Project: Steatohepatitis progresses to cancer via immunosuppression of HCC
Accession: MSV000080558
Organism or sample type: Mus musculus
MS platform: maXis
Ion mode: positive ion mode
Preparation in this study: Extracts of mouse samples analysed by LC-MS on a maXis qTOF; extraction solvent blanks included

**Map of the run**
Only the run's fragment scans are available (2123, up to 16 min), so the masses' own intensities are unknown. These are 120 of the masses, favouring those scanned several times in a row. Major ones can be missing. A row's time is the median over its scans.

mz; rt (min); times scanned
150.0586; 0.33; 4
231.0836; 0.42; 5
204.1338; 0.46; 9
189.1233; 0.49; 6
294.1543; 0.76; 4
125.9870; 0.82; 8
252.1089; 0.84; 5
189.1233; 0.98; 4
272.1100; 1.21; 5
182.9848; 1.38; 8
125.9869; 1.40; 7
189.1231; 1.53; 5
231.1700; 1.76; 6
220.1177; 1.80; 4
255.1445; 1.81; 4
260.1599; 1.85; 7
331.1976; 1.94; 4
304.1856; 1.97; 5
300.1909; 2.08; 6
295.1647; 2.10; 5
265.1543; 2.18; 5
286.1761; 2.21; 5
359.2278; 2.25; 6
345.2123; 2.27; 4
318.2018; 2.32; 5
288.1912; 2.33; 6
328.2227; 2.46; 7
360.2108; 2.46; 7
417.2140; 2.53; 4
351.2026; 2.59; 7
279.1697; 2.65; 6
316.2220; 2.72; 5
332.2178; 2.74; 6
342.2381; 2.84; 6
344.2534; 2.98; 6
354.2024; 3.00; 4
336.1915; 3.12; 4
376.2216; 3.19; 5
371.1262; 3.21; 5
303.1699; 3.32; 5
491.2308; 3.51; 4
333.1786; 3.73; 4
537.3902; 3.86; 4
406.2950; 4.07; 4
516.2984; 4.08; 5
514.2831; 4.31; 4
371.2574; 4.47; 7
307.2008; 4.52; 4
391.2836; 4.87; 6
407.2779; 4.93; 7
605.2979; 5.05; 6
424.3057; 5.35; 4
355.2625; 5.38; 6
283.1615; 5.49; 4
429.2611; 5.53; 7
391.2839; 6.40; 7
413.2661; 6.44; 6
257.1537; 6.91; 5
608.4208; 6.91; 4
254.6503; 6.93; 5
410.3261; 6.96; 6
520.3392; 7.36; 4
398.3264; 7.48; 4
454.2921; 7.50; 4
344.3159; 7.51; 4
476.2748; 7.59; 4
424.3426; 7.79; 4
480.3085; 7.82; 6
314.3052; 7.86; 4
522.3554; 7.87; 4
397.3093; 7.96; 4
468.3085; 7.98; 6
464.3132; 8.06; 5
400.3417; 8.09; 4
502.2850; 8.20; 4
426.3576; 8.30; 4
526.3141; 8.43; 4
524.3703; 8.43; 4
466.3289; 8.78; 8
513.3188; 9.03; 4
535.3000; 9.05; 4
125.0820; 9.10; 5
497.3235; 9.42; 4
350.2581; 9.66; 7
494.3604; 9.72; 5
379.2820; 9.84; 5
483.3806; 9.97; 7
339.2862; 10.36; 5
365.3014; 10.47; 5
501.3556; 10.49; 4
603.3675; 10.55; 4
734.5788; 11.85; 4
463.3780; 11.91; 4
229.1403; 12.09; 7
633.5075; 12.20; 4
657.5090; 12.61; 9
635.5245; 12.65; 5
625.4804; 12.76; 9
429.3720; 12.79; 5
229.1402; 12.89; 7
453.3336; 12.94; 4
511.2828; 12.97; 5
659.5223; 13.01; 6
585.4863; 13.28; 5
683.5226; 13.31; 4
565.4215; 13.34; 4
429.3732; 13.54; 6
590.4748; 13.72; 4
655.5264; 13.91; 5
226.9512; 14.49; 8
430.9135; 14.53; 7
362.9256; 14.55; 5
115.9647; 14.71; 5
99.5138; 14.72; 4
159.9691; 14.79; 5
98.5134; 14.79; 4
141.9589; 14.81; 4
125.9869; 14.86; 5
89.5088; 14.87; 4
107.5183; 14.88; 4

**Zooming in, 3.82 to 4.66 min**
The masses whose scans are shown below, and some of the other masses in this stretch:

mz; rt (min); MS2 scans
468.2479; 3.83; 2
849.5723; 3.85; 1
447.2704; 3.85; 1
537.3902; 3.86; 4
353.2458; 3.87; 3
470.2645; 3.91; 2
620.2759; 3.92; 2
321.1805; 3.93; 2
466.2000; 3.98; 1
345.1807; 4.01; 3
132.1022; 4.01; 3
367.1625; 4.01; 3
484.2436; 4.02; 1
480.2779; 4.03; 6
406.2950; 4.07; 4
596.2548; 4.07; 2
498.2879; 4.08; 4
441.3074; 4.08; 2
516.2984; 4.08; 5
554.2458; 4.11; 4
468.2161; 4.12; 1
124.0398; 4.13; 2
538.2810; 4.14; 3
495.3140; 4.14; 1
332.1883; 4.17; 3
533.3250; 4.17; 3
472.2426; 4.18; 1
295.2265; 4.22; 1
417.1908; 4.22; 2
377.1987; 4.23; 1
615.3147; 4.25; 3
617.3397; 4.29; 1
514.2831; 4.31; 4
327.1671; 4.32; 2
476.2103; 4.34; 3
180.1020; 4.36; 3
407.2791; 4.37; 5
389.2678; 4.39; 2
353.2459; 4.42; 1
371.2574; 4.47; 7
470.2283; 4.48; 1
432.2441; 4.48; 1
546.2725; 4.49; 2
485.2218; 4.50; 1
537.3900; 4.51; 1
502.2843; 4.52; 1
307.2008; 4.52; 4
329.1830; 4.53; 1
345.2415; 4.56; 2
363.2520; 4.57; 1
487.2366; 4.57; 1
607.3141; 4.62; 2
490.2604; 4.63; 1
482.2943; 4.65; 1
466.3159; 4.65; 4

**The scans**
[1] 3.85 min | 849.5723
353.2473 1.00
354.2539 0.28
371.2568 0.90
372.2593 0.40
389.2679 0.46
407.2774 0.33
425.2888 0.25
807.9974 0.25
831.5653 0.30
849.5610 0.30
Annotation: Tentative composition C48H81O12+. This scan alone may not settle the call.

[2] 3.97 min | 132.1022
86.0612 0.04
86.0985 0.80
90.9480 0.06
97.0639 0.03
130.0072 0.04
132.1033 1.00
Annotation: Ion formula C6H14NO2+; adduct and structure open.

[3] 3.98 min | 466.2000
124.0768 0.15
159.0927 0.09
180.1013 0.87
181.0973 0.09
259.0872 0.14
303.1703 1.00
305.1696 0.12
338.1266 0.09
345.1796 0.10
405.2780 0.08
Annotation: Small ions: 124.0768 C7H10NO+.

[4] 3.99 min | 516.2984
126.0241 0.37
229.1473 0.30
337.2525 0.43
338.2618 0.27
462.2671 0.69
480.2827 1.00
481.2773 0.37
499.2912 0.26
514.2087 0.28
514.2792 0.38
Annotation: Ion formula C26H46NO7S+; adduct and structure open.

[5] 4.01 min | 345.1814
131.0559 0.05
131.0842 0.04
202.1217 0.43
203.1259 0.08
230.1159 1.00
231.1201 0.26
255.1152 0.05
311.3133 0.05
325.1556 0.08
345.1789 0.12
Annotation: Ion formula C19H25N2O4+; adduct and structure open. This scan alone may not settle the call.

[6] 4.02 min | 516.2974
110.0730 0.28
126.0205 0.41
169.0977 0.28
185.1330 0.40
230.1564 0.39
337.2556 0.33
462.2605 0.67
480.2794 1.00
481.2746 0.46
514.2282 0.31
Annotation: Ion formula C26H46NO7S+; adduct and structure open.

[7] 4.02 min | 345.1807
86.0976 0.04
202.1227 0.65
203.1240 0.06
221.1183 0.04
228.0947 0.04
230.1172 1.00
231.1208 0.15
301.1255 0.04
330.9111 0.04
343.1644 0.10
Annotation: Likely formula C19H24N2O4 ([M+H]+, ion C19H25N2O4+). Confidence 0.70.
Chance of each structure for C19H24N2O4 [M+H]+:
- CC(C)C(NC(=O)C=Cc1ccccc1)C(=O)N1CCCC1C(=O)O 16%
- O=C(O)C1CCCN1C(=O)C1CCCN1C(=O)CCc1ccccc1 (in silico) 7%
- other 77%
Fragment ions:
- 202.1227 C13H16NO+
- 230.1172 C14H16NO2+

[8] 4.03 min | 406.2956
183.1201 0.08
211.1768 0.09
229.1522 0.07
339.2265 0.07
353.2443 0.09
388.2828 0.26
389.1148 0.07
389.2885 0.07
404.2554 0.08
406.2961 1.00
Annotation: Tentative composition C24H40NO4+.

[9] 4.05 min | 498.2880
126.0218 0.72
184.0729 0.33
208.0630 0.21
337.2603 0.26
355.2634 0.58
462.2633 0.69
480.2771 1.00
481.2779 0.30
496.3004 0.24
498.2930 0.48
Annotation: No annotation.

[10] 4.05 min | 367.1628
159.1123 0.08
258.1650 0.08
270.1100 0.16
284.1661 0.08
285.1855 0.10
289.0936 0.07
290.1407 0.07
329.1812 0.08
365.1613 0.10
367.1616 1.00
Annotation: Elutes with scan 7, and the two masses fit one molecule, C19H24N2O4, as [M+H]+ there and [M+Na]+ here. That would make the ion C19H24N2NaO4+.

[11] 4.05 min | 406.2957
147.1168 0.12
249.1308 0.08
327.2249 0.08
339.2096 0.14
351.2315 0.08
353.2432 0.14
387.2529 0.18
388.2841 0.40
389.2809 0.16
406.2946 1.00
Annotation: Tentative composition C24H40NO4+.

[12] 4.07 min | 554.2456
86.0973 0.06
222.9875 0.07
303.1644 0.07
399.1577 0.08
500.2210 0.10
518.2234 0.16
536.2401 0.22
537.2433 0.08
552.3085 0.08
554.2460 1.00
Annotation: Small ions: 86.0973 C5H12N+. Possible markers: 86.0973 (leucine or isoleucine immonium).

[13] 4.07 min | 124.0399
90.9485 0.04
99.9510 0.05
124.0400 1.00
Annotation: Tentative composition C6H6NO2+. This scan alone may not settle the call.

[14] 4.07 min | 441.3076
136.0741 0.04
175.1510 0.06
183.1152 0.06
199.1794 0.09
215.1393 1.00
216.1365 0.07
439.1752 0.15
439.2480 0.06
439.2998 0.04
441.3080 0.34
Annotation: Likely formula C22H40N4O5 ([M+H]+, ion C22H41N4O5+). This scan alone may not settle the call. Confidence 0.72.
Fragment ions:
- 215.1393 C10H19N2O3+
- 441.3080 precursor

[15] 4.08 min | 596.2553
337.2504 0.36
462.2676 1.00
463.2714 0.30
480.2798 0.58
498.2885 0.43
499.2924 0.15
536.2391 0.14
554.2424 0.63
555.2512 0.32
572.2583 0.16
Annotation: Tentatively 3-Sulfocholyltaurine, CC(CCC(=O)NCCS(=O)(=O)O)C1CCC2C3C(O)CC4CC(OS(=O)(=O)O)CCC4(C)C3CC(O)C12C or a related isomer (C26H45NO10S2, [M+H]+). Confidence 0.51. Likely class: Steroids and steroid derivatives.
Chance of each structure for C26H45NO10S2 [M+H]+:
- 3-Sulfocholyltaurine, CC(CCC(=O)NCCS(=O)(=O)O)C1CCC2C3C(O)CC4CC(OS(=O)(=O)O)CCC4(C)C3CC(O)C12C 19%
- other 81%
Fragment ions:
- 498.2885 C26H44NO6S+ (loss of H2O4S)
- 536.2391 C24H42NO8S2+ (loss of C2H4O2)

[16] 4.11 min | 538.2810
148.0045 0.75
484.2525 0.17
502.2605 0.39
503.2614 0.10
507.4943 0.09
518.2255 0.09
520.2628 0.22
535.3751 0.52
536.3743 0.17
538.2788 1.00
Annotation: Likely formula C26H45NO7S ([M+Na]+, ion C26H45NNaO7S+). Confidence 0.78. Likely class: Steroids and steroid derivatives.
Fragment ions:
- 148.0045 C2H7NNaO3S+
- 538.2788 precursor

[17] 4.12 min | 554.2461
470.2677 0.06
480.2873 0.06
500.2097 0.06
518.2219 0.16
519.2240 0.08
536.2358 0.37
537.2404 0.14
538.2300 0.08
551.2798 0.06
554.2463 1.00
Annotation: Losses from the precursor: H2O to 536.2358.

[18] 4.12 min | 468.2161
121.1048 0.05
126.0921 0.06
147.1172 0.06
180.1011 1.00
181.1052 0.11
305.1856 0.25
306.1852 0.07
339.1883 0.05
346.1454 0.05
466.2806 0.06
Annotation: Small ions: 147.1172 C11H15+, 126.0921 C7H12NO+.

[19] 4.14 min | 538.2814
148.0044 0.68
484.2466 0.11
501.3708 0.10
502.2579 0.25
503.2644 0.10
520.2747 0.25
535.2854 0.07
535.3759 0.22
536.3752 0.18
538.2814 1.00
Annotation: Likely formula C26H45NO7S ([M+Na]+, ion C26H45NNaO7S+). Confidence 0.80. Likely class: Steroids and steroid derivatives.
Chance of each structure for C26H45NO7S [M+Na]+:
- taurohyocholic acid, CC(CCC(=O)NCCS(=O)(=O)O)C1CCC2C3C(O)C(O)C4CC(O)CCC4(C)C3CCC12C 10%
- CC(CCC(=O)NCCS(=O)(=O)O)C1CCC2C3CC(O)C4CC(O)CCC4(C)C3CC(O)C12C 3%
- other 87%
Fragment ions:
- 148.0044 C2H7NNaO3S+
- 520.2747 C26H43NNaO6S+ (loss of H2O)
- 538.2814 precursor

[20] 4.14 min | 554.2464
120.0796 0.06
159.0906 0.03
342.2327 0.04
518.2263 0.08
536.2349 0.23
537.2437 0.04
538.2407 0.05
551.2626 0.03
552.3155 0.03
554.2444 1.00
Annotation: Losses from the precursor: 2 H2O to 518.2263.

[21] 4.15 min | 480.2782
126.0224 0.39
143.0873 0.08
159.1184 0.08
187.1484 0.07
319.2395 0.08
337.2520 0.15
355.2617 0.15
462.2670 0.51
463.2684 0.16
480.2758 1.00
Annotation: Not annotated.

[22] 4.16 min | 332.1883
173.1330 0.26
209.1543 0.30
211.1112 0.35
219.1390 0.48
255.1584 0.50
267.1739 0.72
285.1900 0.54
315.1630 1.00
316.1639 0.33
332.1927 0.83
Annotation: Losses from the precursor: NH3 to 315.1630. Small ions: 173.1330 C13H17+.

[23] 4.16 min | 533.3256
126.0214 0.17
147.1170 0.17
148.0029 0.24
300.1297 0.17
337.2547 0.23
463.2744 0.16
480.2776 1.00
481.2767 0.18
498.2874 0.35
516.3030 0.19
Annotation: Elutes with scan 16, and together they fit one molecule, C26H45NO7S, as [M+Na]+ there and [M+NH4]+ here. The ion is then C26H49N2O7S+.
Chance of each structure for C26H45NO7S [M+NH4]+:
- CC(CCC(=O)NCCS(=O)(=O)O)C1CCC2C3(O)CCC4CC(O)CCC4(C)C3CC(O)C12C 10%
- taurohyocholic acid, CC(CCC(=O)NCCS(=O)(=O)O)C1CCC2C3C(O)C(O)C4CC(O)CCC4(C)C3CCC12C 6%
- other 84%
Fragment ions:
- 147.1170 C11H15+
- 463.2744 C23H43O7S+ (loss of C3H6N2)
- 480.2776 C26H42NO5S+ (loss of 2 H2O + NH3)
- 481.2767 C25H41N2O5S+
- 498.2874 C26H44NO6S+ (loss of H2O + NH3)
- 516.3030 C26H46NO7S+ (loss of NH3)

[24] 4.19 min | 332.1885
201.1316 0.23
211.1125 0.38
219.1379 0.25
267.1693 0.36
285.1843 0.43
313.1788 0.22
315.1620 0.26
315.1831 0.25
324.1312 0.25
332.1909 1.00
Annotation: Tentative composition C16H30NO4S+. This scan alone may not settle the call.

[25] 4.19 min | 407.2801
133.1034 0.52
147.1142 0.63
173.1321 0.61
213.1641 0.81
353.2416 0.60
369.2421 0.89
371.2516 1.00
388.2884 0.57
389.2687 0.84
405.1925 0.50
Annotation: Small ions: 173.1321 C13H17+.

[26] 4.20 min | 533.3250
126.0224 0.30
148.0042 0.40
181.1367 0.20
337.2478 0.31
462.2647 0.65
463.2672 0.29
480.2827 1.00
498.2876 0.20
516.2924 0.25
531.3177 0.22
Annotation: Comes out with scan 16, and the two masses fit one molecule, C26H45NO7S, as [M+Na]+ there and [M+NH4]+ here. The ion is then C26H49N2O7S+.

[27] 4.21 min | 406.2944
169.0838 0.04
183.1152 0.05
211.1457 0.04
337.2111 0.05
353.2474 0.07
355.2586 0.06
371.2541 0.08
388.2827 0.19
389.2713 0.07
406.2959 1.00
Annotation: Ion formula C24H40NO4+; adduct and structure open.

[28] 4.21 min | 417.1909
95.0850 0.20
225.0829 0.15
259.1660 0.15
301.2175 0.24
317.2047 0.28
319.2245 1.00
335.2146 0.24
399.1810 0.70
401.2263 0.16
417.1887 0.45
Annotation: Losses from the precursor: H2O to 399.1810. Small ions: 95.0850 C7H11+.

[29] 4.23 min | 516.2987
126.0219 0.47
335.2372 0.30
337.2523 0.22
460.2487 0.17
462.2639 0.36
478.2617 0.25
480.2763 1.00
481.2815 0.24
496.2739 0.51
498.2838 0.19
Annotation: Elutes with scan 16, and the two masses fit one molecule, C26H45NO7S, as [M+Na]+ there and [M+H]+ here. So this ion is probably C26H46NO7S+.

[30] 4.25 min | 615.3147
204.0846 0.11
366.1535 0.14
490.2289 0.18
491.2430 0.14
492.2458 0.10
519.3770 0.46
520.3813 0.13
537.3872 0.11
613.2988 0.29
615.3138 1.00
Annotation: Likely formula C33H44N4O6 ([M+Na]+, ion C33H44N4NaO6+).

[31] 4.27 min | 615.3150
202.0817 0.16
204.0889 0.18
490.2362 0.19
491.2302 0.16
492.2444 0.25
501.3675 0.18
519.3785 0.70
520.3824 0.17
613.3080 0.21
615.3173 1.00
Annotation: Tentative composition C33H44N4NaO6+. Confidence 0.56. Likely class: Tetrapyrroles and derivatives.
Chance of each structure for C33H44N4O6 [M+Na]+:
- Urobilinogen, CCC1=C(C)C(Cc2[nH]c(Cc3[nH]c(CC4NC(=O)C(C)=C4CC)c(C)c3CCC(=O)O)c(CCC(=O)O)c2C)NC1=O 47%
- other 53%
Fragment ions:
- 204.0889 C11H12N2O2+•
- 492.2444 C32H32N2O3+•
- 615.3173 precursor

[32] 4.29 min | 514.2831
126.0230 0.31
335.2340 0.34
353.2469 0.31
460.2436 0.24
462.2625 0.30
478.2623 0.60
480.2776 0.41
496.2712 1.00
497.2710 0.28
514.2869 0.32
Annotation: Tentative composition C26H44NO7S+.

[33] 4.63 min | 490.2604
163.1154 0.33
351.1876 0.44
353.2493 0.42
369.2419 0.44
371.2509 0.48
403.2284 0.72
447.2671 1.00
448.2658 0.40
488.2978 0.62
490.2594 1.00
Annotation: Unknown.

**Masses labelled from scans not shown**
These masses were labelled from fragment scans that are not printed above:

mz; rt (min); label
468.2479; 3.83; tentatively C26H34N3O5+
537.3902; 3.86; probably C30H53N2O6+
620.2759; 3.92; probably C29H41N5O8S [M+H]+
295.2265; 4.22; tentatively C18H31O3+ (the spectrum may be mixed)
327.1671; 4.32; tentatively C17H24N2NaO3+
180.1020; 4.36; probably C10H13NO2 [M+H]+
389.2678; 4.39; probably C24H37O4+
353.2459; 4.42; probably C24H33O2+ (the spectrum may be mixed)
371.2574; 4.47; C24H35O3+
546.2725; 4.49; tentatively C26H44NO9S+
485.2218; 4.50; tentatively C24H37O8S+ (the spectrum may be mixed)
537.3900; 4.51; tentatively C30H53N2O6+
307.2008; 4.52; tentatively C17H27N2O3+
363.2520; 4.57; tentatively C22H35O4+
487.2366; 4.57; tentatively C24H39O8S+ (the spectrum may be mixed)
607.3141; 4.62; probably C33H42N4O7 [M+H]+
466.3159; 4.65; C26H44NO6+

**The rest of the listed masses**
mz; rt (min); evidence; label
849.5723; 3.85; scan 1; tentatively C48H81O12+
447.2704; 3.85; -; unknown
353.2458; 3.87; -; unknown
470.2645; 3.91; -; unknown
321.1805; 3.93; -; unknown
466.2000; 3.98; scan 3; unknown
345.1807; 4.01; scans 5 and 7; probably C19H24N2O4 [M+H]+
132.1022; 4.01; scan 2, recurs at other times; probably C6H14NO2+ (perhaps background, or a peak's tail)
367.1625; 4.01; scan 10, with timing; probably [M+Na]+ of the molecule that gives 345.1807 (C19H24N2O4)
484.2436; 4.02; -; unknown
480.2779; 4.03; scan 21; unknown
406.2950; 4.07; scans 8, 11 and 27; tentatively C24H40NO4+
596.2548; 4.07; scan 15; tentatively 3-Sulfocholyltaurine or an isomer, C26H45NO10S2 [M+H]+
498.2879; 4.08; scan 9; unknown
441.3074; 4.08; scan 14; probably C22H40N4O5 [M+H]+
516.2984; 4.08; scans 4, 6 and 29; probably C26H46NO7S+
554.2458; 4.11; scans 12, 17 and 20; unknown
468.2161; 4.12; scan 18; unknown
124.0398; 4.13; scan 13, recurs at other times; tentatively C6H6NO2+ (perhaps background, or a peak's tail)
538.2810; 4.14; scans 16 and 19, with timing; probably [M+Na]+ of the molecule that gives 533.3250 (C26H45NO7S)
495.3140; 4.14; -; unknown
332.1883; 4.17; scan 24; tentatively C16H30NO4S+
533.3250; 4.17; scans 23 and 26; probably C26H45NO7S [M+NH4]+
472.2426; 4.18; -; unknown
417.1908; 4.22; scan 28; unknown
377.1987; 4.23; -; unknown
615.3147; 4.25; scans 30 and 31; probably C33H44N4O6 [M+Na]+
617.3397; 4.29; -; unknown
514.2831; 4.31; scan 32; tentatively C26H44NO7S+
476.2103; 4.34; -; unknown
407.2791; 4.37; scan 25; unknown
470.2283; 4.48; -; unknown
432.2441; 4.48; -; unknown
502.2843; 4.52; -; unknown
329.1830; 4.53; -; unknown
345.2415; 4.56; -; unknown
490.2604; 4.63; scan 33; unknown
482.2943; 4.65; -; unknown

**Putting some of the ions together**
- At 4.01 min, 2 masses probably come from one molecule, C19H24N2O4: 345.1807 [M+H]+ and 367.1625 [M+Na]+.
- At 4.17 min, 2 masses probably come from one molecule, C26H45NO7S: 533.3250 [M+NH4]+ and 538.2810 [M+Na]+.